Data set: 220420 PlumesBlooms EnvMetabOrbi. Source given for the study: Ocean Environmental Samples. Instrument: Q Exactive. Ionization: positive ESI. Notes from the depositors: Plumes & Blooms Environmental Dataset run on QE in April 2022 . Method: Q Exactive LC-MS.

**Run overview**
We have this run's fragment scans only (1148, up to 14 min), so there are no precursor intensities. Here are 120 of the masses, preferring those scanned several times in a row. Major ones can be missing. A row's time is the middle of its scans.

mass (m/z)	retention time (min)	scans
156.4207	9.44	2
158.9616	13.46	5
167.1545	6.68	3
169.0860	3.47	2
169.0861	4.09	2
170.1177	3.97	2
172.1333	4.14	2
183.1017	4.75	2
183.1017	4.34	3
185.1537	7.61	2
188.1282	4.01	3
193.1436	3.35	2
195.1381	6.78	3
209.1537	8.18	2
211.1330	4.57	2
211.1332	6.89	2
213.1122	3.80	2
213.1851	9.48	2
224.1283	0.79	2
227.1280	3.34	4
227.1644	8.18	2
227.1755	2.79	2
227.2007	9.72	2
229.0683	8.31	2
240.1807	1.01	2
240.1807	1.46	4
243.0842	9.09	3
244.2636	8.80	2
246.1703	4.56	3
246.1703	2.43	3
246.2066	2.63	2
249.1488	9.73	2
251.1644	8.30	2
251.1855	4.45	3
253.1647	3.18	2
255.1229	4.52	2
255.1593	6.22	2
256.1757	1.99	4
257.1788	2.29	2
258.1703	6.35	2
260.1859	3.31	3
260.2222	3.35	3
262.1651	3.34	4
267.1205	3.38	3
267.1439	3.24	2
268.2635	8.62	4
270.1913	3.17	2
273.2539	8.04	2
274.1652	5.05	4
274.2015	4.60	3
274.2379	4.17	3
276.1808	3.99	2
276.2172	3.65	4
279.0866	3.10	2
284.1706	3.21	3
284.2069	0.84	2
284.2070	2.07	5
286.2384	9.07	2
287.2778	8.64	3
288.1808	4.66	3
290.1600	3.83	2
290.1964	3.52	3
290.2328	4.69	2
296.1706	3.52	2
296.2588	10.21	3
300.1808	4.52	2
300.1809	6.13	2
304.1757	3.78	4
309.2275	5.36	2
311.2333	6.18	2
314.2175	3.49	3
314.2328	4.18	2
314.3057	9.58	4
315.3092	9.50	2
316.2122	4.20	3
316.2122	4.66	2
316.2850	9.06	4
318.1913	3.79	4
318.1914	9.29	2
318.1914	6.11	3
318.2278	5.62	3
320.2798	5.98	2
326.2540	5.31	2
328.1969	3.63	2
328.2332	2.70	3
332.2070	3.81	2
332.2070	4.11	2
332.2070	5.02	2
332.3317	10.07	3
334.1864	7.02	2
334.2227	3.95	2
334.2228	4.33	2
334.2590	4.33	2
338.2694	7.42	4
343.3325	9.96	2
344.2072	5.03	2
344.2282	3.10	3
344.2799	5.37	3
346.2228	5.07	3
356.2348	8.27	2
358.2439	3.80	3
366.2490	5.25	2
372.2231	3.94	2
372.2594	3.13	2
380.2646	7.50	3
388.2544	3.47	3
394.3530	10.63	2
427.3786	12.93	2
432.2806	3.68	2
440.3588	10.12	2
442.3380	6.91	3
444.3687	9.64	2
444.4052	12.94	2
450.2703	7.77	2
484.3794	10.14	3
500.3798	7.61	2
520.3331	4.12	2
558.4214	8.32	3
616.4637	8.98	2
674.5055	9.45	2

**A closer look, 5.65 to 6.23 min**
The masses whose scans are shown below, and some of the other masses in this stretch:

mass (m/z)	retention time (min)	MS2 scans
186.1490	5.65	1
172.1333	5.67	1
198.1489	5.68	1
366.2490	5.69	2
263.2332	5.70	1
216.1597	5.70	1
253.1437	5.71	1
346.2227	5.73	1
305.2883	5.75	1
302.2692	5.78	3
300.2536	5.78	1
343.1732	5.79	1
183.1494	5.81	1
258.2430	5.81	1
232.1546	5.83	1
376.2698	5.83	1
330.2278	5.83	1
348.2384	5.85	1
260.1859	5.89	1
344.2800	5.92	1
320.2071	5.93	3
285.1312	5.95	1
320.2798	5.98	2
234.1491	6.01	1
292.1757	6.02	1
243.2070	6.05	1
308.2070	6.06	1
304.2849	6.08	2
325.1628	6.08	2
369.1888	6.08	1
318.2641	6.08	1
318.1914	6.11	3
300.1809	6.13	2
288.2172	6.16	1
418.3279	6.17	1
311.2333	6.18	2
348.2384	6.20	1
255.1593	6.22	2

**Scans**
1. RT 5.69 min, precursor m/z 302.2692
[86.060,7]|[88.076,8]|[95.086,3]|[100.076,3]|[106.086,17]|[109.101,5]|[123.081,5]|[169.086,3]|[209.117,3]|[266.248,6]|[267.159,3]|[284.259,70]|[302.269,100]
The ion is C17H36NO3+. Estimated probability 1.00.
Fragment ions:
  302.269: C17H36NO3+ precursor
  284.259: C17H34NO2+
  266.248: C17H32NO+
  109.101: C8H13+
  106.086: C4H12NO2+
  100.076: C5H10NO+
  95.086: C7H11+
  88.076: C4H10NO+
  86.060: C4H8NO+

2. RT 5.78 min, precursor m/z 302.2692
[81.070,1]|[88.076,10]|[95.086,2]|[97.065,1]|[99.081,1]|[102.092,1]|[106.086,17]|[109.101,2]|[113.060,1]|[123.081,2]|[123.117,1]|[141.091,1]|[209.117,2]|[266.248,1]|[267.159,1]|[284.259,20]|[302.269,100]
The ion is C17H36NO3+. Estimated probability 1.00.
Fragment ions:
  302.269: C17H36NO3+ precursor
  284.259: C17H34NO2+
  266.248: C17H32NO+
  141.091: C8H13O2+
  123.117: C9H15+
  113.060: C6H9O2+
  109.101: C8H13+
  106.086: C4H12NO2+
  102.092: C5H12NO+
  99.081: C6H11O+
  97.065: C6H9O+
  95.086: C7H11+
  88.076: C4H10NO+
  81.070: C6H9+

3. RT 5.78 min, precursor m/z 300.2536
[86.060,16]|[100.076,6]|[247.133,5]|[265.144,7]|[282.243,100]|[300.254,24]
C17H34NO3+; most likely C17H33NO3 as [M+H]+. No structure assigned. Estimated probability 0.91.
Fragment ions:
  300.254: C17H34NO3+ precursor
  282.243: C17H32NO2+
  100.076: C5H10NO+
  86.060: C4H8NO+

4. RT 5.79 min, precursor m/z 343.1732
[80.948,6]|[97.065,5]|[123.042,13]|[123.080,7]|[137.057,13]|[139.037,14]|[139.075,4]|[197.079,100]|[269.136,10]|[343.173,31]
Tentative composition C15H28NaO7+. Estimated probability 0.51.
Fragment ions:
  343.173: C15H28NaO7+ precursor
  269.136: C12H22NaO5+
  197.079: C8H14NaO4+
  139.075: C8H11O2+
  139.037: C5H8NaO3+
  137.057: C6H10NaO2+
  123.042: C5H8NaO2+
  97.065: C6H9O+

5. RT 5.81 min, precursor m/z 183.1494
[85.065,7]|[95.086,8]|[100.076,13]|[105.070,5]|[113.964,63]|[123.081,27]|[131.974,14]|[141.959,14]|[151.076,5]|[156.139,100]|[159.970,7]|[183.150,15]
C10H19N2O+; most likely C10H18N2O as [M+H]+. No structure assigned. Estimated probability 0.89.
Fragment ions:
  183.150: C10H19N2O+ precursor
  156.139: C9H18NO+
  105.070: C8H9+
  100.076: C5H10NO+
  95.086: C7H11+
  85.065: C5H9O+

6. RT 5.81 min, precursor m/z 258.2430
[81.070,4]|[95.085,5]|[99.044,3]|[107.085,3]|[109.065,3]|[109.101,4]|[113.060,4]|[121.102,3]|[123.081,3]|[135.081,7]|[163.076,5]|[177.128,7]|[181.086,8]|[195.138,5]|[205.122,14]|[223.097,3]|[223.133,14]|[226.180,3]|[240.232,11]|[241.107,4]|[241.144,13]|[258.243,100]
Tentative composition C15H32NO2+.

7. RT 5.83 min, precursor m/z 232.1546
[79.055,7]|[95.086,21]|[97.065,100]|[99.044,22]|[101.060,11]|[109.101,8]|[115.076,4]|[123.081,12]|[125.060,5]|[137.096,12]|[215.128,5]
The ion is C11H22NO4+. Estimated probability 1.00.
Fragment ions:
  215.128: C11H19O4+
  137.096: C9H13O+
  125.060: C7H9O2+
  115.076: C6H11O2+
  109.101: C8H13+
  101.060: C5H9O2+
  99.044: C5H7O2+
  97.065: C6H9O+
  95.086: C7H11+
  79.055: C6H7+

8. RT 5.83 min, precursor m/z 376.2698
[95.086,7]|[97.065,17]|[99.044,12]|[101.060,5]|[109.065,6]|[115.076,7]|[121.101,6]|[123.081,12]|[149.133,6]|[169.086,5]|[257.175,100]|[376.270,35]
Tentative composition C19H38NO6+. Estimated probability 0.56.
Fragment ions:
  376.270: C19H38NO6+ precursor
  257.175: C14H25O4+
  169.086: C9H13O3+
  149.133: C11H17+
  121.101: C9H13+
  115.076: C6H11O2+
  109.065: C7H9O+
  101.060: C5H9O2+
  99.044: C5H7O2+
  97.065: C6H9O+
  95.086: C7H11+

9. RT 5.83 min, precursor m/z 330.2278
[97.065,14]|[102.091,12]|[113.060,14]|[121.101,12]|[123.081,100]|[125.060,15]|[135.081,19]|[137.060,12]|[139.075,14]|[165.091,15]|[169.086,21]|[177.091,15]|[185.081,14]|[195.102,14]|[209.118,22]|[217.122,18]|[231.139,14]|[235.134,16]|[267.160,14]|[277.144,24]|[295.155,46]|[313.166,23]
C17H32NO5+; most likely C17H28O5 as [M+NH4]+. No structure assigned. Estimated probability 0.95.
Fragment ions:
  267.160: C15H23O4+
  235.134: C14H19O3+
  231.139: C15H19O2+
  217.122: C14H17O2+
  185.081: C9H13O4+
  177.091: C11H13O2+
  169.086: C9H13O3+
  165.091: C10H13O2+
  139.075: C8H11O2+
  137.060: C8H9O2+
  135.081: C9H11O+
  125.060: C7H9O2+
  121.101: C9H13+
  113.060: C6H9O2+
  97.065: C6H9O+

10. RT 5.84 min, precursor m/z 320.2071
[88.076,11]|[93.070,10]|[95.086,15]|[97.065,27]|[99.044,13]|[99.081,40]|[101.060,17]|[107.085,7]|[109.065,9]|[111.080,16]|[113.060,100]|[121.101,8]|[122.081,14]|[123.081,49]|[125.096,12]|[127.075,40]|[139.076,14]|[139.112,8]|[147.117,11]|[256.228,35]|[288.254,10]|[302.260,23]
C15H30NO6+; most likely C15H26O6 as [M+NH4]+. No structure assigned. Estimated probability 0.93.
Fragment ions:
  147.117: C11H15+
  139.112: C9H15O+
  139.076: C8H11O2+
  127.075: C7H11O2+
  125.096: C8H13O+
  121.101: C9H13+
  113.060: C6H9O2+
  111.080: C7H11O+
  109.065: C7H9O+
  107.085: C8H11+
  101.060: C5H9O2+
  99.081: C6H11O+
  99.044: C5H7O2+
  97.065: C6H9O+
  95.086: C7H11+
  93.070: C7H9+
Candidates for C15H26O6 [M+NH4]+, with the chance of each:
  CC1(C)OCC(C2OC(C)(C)OC2C2COC(C)(C)O2)O1: 21%
  not listed: 79%

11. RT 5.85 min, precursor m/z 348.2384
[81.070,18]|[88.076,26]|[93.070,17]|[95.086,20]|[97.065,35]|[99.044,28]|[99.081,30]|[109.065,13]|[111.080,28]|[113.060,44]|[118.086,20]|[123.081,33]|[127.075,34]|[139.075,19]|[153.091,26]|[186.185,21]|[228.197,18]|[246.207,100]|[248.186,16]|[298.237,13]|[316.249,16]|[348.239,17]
The ion is C17H34NO6+. Estimated probability 0.96.
Fragment ions:
  348.239: C17H34NO6+ precursor
  248.186: C12H26NO4+
  246.207: C13H28NO3+
  228.197: C13H26NO2+
  186.185: C11H24NO+
  153.091: C9H13O2+
  139.075: C8H11O2+
  127.075: C7H11O2+
  113.060: C6H9O2+
  111.080: C7H11O+
  109.065: C7H9O+
  99.081: C6H11O+
  99.044: C5H7O2+
  97.065: C6H9O+
  95.086: C7H11+
  93.070: C7H9+
  81.070: C6H9+

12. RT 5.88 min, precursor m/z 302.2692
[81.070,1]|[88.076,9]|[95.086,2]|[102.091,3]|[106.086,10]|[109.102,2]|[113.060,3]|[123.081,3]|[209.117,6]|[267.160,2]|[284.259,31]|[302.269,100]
The ion is C17H36NO3+. Estimated probability 1.00.
Fragment ions:
  302.269: C17H36NO3+ precursor
  284.259: C17H34NO2+
  113.060: C6H9O2+
  109.102: C8H13+
  106.086: C4H12NO2+
  102.091: C5H12NO+
  95.086: C7H11+
  88.076: C4H10NO+
  81.070: C6H9+

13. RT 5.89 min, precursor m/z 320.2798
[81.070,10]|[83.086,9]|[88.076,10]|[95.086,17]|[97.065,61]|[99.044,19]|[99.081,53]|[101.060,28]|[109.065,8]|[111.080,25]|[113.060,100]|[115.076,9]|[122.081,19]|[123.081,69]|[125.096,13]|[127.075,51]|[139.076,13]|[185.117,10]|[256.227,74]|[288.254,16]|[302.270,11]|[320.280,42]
Tentative composition C17H38NO4+. Estimated probability 0.84.
Fragment ions:
  320.280: C17H38NO4+ precursor
  302.270: C17H36NO3+
  288.254: C16H34NO3+
  256.227: C15H30NO2+
  139.076: C8H11O2+
  127.075: C7H11O2+
  125.096: C8H13O+
  122.081: C4H12NO3+
  115.076: C6H11O2+
  113.060: C6H9O2+
  111.080: C7H11O+
  109.065: C7H9O+
  101.060: C5H9O2+
  99.081: C6H11O+
  99.044: C5H7O2+
  97.065: C6H9O+
  95.086: C7H11+
  88.076: C4H10NO+
  83.086: C6H11+
  81.070: C6H9+

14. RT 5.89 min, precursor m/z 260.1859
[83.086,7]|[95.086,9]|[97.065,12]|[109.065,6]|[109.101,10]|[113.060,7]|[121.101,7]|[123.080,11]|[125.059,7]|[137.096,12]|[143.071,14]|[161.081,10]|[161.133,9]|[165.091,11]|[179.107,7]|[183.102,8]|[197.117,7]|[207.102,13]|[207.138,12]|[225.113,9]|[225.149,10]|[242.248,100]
C13H26NO4+; most likely C13H22O4 as [M+NH4]+. No structure assigned.

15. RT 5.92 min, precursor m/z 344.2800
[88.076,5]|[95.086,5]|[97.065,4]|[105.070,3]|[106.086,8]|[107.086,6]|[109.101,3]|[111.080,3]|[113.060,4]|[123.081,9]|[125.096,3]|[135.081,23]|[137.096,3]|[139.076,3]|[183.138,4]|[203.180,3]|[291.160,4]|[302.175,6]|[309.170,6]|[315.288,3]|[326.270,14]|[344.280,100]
Tentative composition C19H38NO4+. Estimated probability 0.86.
Fragment ions:
  344.280: C19H38NO4+ precursor
  326.270: C19H36NO3+
  183.138: C11H19O2+
  139.076: C8H11O2+
  137.096: C9H13O+
  135.081: C9H11O+
  125.096: C8H13O+
  113.060: C6H9O2+
  111.080: C7H11O+
  109.101: C8H13+
  107.086: C8H11+
  106.086: C4H12NO2+
  105.070: C8H9+
  97.065: C6H9O+
  95.086: C7H11+
  88.076: C4H10NO+

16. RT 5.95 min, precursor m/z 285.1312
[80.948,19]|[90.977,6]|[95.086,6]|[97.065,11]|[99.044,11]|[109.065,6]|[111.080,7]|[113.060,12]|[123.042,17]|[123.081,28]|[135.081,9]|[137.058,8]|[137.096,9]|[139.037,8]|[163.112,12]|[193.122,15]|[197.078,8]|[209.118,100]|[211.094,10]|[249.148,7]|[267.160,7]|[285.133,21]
Tentative composition C12H22NaO6+. Estimated probability 0.72.
Fragment ions:
  285.133: C12H22NaO6+ precursor
  211.094: C9H16NaO4+
  209.118: C12H17O3+
  197.078: C8H14NaO4+
  193.122: C12H17O2+
  163.112: C11H15O+
  139.037: C5H8NaO3+
  137.096: C9H13O+
  137.058: C6H10NaO2+
  135.081: C9H11O+
  123.042: C5H8NaO2+
  113.060: C6H9O2+
  111.080: C7H11O+
  109.065: C7H9O+
  99.044: C5H7O2+
  97.065: C6H9O+
  95.086: C7H11+

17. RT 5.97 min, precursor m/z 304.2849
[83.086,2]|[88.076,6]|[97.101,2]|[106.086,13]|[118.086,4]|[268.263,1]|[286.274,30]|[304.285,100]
C17H38NO3+; most likely C17H37NO3 as [M+H]+. No structure assigned. Estimated probability 0.94. Likely class: Organonitrogen compounds.
Fragment ions:
  304.285: C17H38NO3+ precursor
  286.274: C17H36NO2+
  268.263: C17H34NO+
  118.086: C5H12NO2+
  106.086: C4H12NO2+
  97.101: C7H13+
  88.076: C4H10NO+
  83.086: C6H11+
Candidates for C17H37NO3 [M+H]+, with the chance of each:
  CCCCCCCCCCCC(O)CN(CCO)CCO (in silico): 14%
  CCCCCCCCCC(O)CCCN(CCO)CCO (in silico): 3%
  not listed: 83%

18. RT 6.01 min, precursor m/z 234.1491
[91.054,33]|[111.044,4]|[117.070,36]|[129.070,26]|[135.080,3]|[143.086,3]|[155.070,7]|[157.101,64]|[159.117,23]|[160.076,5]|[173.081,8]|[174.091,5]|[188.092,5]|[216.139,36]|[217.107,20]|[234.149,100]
The ion is C14H20NO2+. Estimated probability 1.00.
Fragment ions:
  234.149: C14H20NO2+ precursor
  216.139: C14H18NO+
  174.091: C11H12NO+
  160.076: C10H10NO+
  159.117: C12H15+
  157.101: C12H13+
  143.086: C11H11+
  135.080: C9H11O+
  129.070: C10H9+
  117.070: C9H9+
  111.044: C6H7O2+
  91.054: C7H7+

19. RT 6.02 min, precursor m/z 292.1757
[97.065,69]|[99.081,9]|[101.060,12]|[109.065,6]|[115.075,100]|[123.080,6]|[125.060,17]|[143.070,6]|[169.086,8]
C13H26NO6+; most likely C13H22O6 as [M+NH4]+. No structure assigned. Estimated probability 0.86.
Fragment ions:
  143.070: C7H11O3+
  125.060: C7H9O2+
  115.075: C6H11O2+
  109.065: C7H9O+
  101.060: C5H9O2+
  99.081: C6H11O+
  97.065: C6H9O+

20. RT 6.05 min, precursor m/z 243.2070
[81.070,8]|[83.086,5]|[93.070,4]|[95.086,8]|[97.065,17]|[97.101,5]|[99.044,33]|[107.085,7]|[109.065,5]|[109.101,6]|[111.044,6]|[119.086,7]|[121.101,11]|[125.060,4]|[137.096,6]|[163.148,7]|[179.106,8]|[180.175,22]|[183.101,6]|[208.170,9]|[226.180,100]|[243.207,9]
C13H27N2O2+; most likely C13H26N2O2 as [M+H]+. No structure assigned. Estimated probability 0.85. Likely class: Fatty Acyls.
Fragment ions:
  243.207: C13H27N2O2+ precursor
  226.180: C13H24NO2+
  208.170: C13H22NO+
  180.175: C12H22N+
  163.148: C12H19+
  125.060: C7H9O2+
  121.101: C9H13+
  119.086: C9H11+
  111.044: C6H7O2+
  109.101: C8H13+
  109.065: C7H9O+
  107.085: C8H11+
  99.044: C5H7O2+
  97.101: C7H13+
  97.065: C6H9O+
  95.086: C7H11+
  93.070: C7H9+
  83.086: C6H11+
  81.070: C6H9+
Candidates for C13H26N2O2 [M+H]+, with the chance of each:
  tridecanediamide, NC(=O)CCCCCCCCCCCC(N)=O: 39%
  not listed: 61%

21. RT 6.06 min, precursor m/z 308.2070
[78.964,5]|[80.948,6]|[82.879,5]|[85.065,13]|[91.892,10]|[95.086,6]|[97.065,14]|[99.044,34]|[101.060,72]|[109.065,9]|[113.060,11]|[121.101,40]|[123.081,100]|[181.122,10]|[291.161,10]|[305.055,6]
C14H30NO6+; most likely C14H26O6 as [M+NH4]+. No structure assigned. Estimated probability 0.85.
Fragment ions:
  181.122: C11H17O2+
  121.101: C9H13+
  113.060: C6H9O2+
  109.065: C7H9O+
  101.060: C5H9O2+
  99.044: C5H7O2+
  97.065: C6H9O+
  95.086: C7H11+
  85.065: C5H9O+

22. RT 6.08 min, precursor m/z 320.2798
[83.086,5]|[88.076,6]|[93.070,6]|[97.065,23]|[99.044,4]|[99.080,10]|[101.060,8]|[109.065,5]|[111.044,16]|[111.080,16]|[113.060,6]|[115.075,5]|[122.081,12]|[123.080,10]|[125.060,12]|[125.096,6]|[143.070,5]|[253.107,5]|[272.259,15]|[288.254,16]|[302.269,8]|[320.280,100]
Tentative composition C17H38NO4+. Estimated probability 0.81.
Fragment ions:
  320.280: C17H38NO4+ precursor
  302.269: C17H36NO3+
  288.254: C16H34NO3+
  272.259: C16H34NO2+
  143.070: C7H11O3+
  125.096: C8H13O+
  125.060: C7H9O2+
  122.081: C4H12NO3+
  115.075: C6H11O2+
  113.060: C6H9O2+
  111.080: C7H11O+
  111.044: C6H7O2+
  109.065: C7H9O+
  101.060: C5H9O2+
  99.080: C6H11O+
  99.044: C5H7O2+
  97.065: C6H9O+
  93.070: C7H9+
  88.076: C4H10NO+
  83.086: C6H11+

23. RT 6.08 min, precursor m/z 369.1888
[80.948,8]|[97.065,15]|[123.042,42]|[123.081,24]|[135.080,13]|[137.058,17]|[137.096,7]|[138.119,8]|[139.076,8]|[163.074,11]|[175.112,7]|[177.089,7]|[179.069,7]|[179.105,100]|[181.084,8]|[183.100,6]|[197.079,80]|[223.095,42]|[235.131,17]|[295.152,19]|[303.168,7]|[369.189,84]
C17H30NaO7+; most likely C17H30O7 as [M+Na]+. No structure assigned. Estimated probability 0.80.
Fragment ions:
  369.189: C17H30NaO7+ precursor
  295.152: C14H24NaO5+
  235.131: C12H20NaO3+
  223.095: C10H16NaO4+
  197.079: C8H14NaO4+
  183.100: C8H16NaO3+
  181.084: C8H14NaO3+
  179.105: C9H16NaO2+
  177.089: C9H14NaO2+
  175.112: C12H15O+
  163.074: C8H12NaO2+
  139.076: C8H11O2+
  137.096: C9H13O+
  137.058: C6H10NaO2+
  135.080: C9H11O+
  123.042: C5H8NaO2+
  97.065: C6H9O+

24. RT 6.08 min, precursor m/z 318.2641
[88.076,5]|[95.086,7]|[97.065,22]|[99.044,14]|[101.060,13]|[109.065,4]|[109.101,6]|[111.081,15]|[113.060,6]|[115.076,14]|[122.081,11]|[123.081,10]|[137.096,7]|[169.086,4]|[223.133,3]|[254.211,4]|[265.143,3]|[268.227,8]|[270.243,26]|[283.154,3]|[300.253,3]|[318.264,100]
Formula only (level 4): ion C17H36NO4+; adduct uncertain.
Fragment ions:
  318.264: C17H36NO4+ precursor
  300.253: C17H34NO3+
  270.243: C16H32NO2+
  268.227: C16H30NO2+
  254.211: C15H28NO2+
  169.086: C9H13O3+
  137.096: C9H13O+
  122.081: C4H12NO3+
  115.076: C6H11O2+
  113.060: C6H9O2+
  111.081: C7H11O+
  109.101: C8H13+
  109.065: C7H9O+
  101.060: C5H9O2+
  99.044: C5H7O2+
  97.065: C6H9O+
  95.086: C7H11+
  88.076: C4H10NO+

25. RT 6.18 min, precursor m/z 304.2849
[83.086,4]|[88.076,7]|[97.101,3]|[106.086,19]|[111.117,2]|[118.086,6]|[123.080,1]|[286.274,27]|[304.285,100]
C17H38NO3+; most likely C17H37NO3 as [M+H]+. No structure assigned. Estimated probability 0.94. Likely class: Organonitrogen compounds.
Fragment ions:
  304.285: C17H38NO3+ precursor
  286.274: C17H36NO2+
  118.086: C5H12NO2+
  111.117: C8H15+
  106.086: C4H12NO2+
  97.101: C7H13+
  88.076: C4H10NO+
  83.086: C6H11+
Candidates for C17H37NO3 [M+H]+, with the chance of each:
  CCCCCCCCCCCC(O)CN(CCO)CCO (in silico): 14%
  CCCCCCCCCC(O)CCCN(CCO)CCO (in silico): 3%
  not listed: 83%

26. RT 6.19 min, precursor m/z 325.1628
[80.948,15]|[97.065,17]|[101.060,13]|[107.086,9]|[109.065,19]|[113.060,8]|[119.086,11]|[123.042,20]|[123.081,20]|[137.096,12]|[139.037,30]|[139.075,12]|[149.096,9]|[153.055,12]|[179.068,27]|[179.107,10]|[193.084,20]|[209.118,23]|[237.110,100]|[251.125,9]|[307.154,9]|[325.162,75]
C15H26NaO6+; most likely C15H26O6 as [M+Na]+. No structure assigned. Estimated probability 0.72.
Fragment ions:
  325.162: C15H26NaO6+ precursor
  251.125: C12H20NaO4+
  237.110: C11H18NaO4+
  209.118: C12H17O3+
  193.084: C9H14NaO3+
  179.107: C11H15O2+
  179.068: C8H12NaO3+
  153.055: C8H9O3+
  149.096: C10H13O+
  139.075: C8H11O2+
  139.037: C5H8NaO3+
  137.096: C9H13O+
  123.042: C5H8NaO2+
  119.086: C9H11+
  113.060: C6H9O2+
  109.065: C7H9O+
  107.086: C8H11+
  101.060: C5H9O2+
  97.065: C6H9O+

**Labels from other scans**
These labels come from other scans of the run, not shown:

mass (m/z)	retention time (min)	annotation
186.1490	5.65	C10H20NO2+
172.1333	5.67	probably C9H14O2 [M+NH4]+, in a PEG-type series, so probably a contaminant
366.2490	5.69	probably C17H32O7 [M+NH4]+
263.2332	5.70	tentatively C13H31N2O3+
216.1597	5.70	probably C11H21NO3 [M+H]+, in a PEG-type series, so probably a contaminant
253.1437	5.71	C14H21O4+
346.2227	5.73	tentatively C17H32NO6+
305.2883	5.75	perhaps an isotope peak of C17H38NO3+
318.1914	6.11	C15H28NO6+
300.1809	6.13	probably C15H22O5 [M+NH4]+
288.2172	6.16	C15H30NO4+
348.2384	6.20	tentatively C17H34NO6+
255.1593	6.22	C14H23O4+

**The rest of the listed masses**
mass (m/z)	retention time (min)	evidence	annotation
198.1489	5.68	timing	probably [M+H-H2O]+ of the molecule that gives 216.1597 (C11H21NO3), in a PEG-type series, so probably a contaminant
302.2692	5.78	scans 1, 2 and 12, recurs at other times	C17H36NO3+ (perhaps background, or a peak's tail)
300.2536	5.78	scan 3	probably C17H33NO3 [M+H]+
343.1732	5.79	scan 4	tentatively C15H28NaO7+
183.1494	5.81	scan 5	probably C10H18N2O [M+H]+
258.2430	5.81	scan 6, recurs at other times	tentatively C15H32NO2+ (perhaps background, or a peak's tail)
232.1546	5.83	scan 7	C11H22NO4+
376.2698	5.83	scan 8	tentatively C19H38NO6+
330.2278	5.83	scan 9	probably C17H28O5 [M+NH4]+
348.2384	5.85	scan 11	C17H34NO6+, in a PEG-type series, so probably a contaminant
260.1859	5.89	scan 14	probably C13H22O4 [M+NH4]+, in a PEG-type series, so probably a contaminant
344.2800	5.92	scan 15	tentatively C19H38NO4+
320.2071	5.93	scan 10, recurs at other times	probably C15H26O6 [M+NH4]+ (perhaps background, or a peak's tail)
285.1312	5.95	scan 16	tentatively C12H22NaO6+
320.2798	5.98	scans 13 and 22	tentatively C17H38NO4+
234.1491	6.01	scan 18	C14H20NO2+
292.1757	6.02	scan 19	probably C13H22O6 [M+NH4]+
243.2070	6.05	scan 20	probably C13H26N2O2 [M+H]+
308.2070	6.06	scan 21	probably C14H26O6 [M+NH4]+
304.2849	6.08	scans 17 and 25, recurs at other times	probably C17H37NO3 [M+H]+ (perhaps background, or a peak's tail)
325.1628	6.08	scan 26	probably C15H26O6 [M+Na]+
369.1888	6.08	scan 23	probably C17H30O7 [M+Na]+
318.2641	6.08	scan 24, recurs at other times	C17H36NO4+ (perhaps background, or a peak's tail)
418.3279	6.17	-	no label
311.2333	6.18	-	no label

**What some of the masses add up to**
- At 5.70 min, 2 masses probably come from one molecule, C11H21NO3, in a PEG-type series, so probably a contaminant: 216.1597 [M+H]+ and 198.1489 [M+H-H2O]+.